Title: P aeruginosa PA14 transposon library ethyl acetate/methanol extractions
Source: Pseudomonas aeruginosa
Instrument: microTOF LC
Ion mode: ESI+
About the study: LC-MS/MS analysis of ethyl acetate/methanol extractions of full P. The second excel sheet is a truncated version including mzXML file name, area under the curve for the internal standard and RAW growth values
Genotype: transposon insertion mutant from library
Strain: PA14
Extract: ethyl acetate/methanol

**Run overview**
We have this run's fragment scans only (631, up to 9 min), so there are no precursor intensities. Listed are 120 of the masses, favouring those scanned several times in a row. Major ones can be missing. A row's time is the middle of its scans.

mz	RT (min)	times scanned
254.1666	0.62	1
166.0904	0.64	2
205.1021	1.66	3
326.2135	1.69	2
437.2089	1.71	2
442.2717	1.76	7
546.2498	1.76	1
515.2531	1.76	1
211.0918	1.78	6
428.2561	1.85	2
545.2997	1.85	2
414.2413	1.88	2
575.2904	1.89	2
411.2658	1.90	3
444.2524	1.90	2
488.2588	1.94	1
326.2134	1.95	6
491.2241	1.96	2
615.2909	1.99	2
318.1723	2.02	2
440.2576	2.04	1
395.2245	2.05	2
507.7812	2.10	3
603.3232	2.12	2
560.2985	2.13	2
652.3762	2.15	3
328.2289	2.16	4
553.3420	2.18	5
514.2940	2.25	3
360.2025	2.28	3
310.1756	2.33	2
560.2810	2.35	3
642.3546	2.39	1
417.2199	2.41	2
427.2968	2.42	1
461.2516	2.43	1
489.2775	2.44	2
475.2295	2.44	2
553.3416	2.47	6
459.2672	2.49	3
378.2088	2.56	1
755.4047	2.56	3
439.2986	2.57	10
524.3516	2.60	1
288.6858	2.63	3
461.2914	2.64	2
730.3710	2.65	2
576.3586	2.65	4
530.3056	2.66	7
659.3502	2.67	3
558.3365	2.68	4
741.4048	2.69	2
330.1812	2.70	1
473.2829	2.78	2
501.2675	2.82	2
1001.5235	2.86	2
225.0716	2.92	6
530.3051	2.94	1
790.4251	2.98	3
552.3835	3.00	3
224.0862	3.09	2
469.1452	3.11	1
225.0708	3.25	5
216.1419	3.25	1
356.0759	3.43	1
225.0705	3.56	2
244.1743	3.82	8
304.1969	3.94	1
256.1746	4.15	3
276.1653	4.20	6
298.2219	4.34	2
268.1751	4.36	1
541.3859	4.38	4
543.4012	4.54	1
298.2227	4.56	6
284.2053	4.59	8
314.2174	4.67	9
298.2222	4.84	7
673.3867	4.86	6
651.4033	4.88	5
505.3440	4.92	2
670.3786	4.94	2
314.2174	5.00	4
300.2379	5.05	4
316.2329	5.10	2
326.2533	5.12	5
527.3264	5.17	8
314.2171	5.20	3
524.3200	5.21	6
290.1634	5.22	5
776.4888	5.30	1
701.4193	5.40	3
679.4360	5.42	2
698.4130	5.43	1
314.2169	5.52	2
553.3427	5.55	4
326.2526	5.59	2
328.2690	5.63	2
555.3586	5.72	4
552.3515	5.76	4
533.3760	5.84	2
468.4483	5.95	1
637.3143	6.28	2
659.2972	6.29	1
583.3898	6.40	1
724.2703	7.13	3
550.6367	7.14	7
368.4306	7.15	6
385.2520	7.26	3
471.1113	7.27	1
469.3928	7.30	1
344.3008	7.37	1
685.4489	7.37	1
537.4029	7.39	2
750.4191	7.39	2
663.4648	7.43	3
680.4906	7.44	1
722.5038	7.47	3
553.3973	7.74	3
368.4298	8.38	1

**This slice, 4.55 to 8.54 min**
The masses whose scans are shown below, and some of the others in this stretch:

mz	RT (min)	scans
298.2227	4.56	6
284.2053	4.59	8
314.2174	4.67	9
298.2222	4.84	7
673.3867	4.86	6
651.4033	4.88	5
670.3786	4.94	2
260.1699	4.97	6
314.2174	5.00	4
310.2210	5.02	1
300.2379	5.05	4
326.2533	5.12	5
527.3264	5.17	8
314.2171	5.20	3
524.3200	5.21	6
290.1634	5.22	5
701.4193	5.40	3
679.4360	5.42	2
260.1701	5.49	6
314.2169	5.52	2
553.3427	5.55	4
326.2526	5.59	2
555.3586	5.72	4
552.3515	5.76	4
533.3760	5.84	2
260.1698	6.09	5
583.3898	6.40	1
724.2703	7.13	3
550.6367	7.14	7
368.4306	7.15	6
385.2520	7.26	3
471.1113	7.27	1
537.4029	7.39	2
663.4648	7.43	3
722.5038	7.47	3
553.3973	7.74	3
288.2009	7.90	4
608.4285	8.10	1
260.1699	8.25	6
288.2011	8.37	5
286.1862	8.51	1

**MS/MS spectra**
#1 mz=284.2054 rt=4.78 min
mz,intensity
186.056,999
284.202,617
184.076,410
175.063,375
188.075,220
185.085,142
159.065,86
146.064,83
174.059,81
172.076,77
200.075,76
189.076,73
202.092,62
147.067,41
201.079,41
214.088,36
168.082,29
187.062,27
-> Likely calcium adduct ion: CaC13H30N3O+. Confidence 0.91.

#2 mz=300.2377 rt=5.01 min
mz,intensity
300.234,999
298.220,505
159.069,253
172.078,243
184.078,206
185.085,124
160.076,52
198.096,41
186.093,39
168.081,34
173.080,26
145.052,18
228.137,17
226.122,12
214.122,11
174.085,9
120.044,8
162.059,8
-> Ion formula C20H30NO+; adduct and structure open.

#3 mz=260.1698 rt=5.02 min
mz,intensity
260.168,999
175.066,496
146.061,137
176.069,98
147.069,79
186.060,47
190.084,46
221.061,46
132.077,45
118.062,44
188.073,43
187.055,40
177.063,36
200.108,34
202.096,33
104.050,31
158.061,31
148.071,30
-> Likely calcium adduct ion: CaC15H26N+. A better scan would help confirm this. Confidence 0.70.

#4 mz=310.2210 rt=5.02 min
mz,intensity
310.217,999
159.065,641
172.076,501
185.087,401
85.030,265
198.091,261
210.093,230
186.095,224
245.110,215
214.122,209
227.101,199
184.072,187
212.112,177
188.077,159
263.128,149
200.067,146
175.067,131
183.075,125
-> Tentative composition C21H28NO+. A better scan would help confirm this. Some main peaks are unassigned, so the spectrum may be mixed.

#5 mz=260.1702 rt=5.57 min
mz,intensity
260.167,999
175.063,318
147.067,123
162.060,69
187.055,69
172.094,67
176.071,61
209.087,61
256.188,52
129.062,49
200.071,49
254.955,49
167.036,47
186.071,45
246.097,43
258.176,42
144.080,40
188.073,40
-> Likely calcium adduct ion: CaC15H26N+. A better scan would help confirm this. Confidence 0.70.

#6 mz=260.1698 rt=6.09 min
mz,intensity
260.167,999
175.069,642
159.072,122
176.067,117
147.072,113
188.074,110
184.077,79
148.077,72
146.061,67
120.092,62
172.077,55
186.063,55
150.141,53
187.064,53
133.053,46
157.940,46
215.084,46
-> Likely calcium adduct ion: CaC15H26N+. A better scan would help confirm this. Confidence 0.66.

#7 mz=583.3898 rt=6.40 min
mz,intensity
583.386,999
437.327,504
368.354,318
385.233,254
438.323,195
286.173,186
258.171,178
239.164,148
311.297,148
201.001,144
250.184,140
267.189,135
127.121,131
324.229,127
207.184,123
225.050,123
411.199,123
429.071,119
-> Tentative composition C30H56NaO9+. A better scan would help confirm this. Confidence 0.74.
Structure candidates for C30H56O9 [M+Na]+, most likely first:
  CCCCCCCCCC(CC(=O)O)OC(=O)CC(CCCCCCCCC)OC1OC(C)C(O)C(O)C1O: 0.31
  none of these: 0.69
Fragment ions:
  311.297 = C20H39O2+
  411.199 = C19H32NaO8+
  583.386 = C30H56NaO9+ (precursor)

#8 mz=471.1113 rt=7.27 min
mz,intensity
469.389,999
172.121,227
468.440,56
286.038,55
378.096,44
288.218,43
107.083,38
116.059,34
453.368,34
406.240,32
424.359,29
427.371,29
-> Tentative composition C26H16N4NaO4+. Another ion of the same compound would help confirm this. Some main peaks are unassigned, so the spectrum may be mixed.

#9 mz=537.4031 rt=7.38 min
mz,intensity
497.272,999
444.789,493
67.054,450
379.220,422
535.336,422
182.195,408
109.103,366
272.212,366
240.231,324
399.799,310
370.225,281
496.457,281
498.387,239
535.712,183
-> Tentative composition C27H58N2O6P+.

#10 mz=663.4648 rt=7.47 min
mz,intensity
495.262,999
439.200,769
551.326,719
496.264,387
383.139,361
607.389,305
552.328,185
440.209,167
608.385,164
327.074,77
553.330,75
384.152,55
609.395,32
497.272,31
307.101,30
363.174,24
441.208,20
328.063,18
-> [M+H]+ of C42H63O4P, probably Tris(2,4-di-tert-butylphenyl)phosphate, CC(C)(C)c1ccc(OP(=O)(Oc2ccc(C(C)(C)C)cc2C(C)(C)C)Oc2ccc(C(C)(C)C)cc2C(C)(C)C)c(C(C)(C)C)c1. Confidence 0.83. Likely class: Organic phosphoric acids and derivatives.
Structure candidates for C42H63O4P [M+H]+, most likely first:
  Tris(2,4-di-tert-butylphenyl)phosphate, CC(C)(C)c1ccc(OP(=O)(Oc2ccc(C(C)(C)C)cc2C(C)(C)C)Oc2ccc(C(C)(C)C)cc2C(C)(C)C)c(C(C)(C)C)c1: 0.83
  none of these: 0.17
Fragment ions:
  383.139 = C22H24O4P+
  439.200 = C26H32O4P+
  495.262 = C30H40O4P+
  551.326 = C34H48O4P+
  607.389 = C38H56O4P+ (loss of C4H8)

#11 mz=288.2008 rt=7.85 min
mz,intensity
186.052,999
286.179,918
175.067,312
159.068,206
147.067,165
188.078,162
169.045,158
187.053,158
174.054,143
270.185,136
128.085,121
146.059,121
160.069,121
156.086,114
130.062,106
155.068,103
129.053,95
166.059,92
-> Tentative composition C18H26NO2+.

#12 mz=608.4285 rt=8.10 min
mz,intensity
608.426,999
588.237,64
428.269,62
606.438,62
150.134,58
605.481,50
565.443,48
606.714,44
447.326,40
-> Tentative composition C36H60NNaO3P+. Another ion of the same compound would help confirm this.

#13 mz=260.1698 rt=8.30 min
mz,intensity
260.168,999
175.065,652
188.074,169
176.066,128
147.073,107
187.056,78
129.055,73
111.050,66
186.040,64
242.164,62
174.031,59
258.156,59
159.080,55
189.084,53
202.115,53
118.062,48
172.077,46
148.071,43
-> Likely calcium adduct ion: CaC15H26N+. A better scan would help confirm this. Confidence 0.67.

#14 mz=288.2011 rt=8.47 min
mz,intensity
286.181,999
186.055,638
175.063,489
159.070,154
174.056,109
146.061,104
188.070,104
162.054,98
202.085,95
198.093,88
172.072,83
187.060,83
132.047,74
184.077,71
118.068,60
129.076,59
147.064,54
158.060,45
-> Likely calcium adduct ion: CaC17H30N+. Confidence 0.56.

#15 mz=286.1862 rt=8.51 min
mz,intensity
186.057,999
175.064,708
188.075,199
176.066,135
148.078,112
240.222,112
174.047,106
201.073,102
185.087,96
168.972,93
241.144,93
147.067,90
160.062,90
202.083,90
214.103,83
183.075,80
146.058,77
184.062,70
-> Likely calcium adduct ion: CaC17H28N+. A better scan would help confirm this. Confidence 0.66.

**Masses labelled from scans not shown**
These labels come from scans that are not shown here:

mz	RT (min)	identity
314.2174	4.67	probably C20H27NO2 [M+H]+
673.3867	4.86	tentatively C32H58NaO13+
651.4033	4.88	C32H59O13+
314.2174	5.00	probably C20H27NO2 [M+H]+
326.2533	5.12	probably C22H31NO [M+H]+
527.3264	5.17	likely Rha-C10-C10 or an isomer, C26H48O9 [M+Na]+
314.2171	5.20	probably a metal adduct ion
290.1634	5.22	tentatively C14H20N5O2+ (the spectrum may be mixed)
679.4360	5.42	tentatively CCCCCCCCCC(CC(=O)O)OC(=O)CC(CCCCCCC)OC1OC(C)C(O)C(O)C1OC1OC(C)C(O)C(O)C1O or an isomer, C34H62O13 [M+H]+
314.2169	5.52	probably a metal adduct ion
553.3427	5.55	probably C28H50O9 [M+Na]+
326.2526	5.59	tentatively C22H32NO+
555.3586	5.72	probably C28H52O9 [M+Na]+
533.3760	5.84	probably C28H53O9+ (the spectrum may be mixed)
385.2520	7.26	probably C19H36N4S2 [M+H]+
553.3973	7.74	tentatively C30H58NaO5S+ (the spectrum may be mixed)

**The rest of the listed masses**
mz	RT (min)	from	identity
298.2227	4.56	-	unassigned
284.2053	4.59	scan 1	probably a calcium adduct ion
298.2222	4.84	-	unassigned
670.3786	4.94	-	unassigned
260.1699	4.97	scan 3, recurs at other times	probably a calcium adduct ion (perhaps background, or a peak's tail)
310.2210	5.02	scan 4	tentatively C21H28NO+ (the spectrum may be mixed)
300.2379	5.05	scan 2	probably C20H30NO+
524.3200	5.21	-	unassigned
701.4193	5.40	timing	probably [M+Na]+ of the molecule that gives 679.4360 (C34H62O13)
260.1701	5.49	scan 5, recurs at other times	probably a calcium adduct ion (perhaps background, or a peak's tail)
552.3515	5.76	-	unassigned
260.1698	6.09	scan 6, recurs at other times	probably a calcium adduct ion (perhaps background, or a peak's tail)
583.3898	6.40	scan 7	tentatively C30H56NaO9+
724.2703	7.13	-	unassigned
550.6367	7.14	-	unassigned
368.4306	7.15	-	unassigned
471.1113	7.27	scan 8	tentatively C26H16N4NaO4+ (the spectrum may be mixed)
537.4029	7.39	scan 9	tentatively C27H58N2O6P+
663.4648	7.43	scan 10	likely Tris(2,4-di-tert-butylphenyl)phosphate, C42H63O4P [M+H]+, usually a lab contaminant
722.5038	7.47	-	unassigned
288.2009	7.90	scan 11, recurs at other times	tentatively C18H26NO2+ (perhaps background, or a peak's tail)
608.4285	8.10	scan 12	tentatively C36H60NNaO3P+
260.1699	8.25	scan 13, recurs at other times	probably a calcium adduct ion (perhaps background, or a peak's tail)
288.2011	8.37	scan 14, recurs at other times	probably a calcium adduct ion (perhaps background, or a peak's tail)
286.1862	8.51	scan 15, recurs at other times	probably a calcium adduct ion (perhaps background, or a peak's tail)

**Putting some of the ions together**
- At 5.42 min, 2 masses probably come from one molecule, tentatively CCCCCCCCCC(CC(=O)O)OC(=O)CC(CCCCCCC)OC1OC(C)C(O)C(O)C1OC1OC(C)C(O)C(O)C1O or an isomer (C34H62O13): 679.4360 [M+H]+ and 701.4193 [M+Na]+.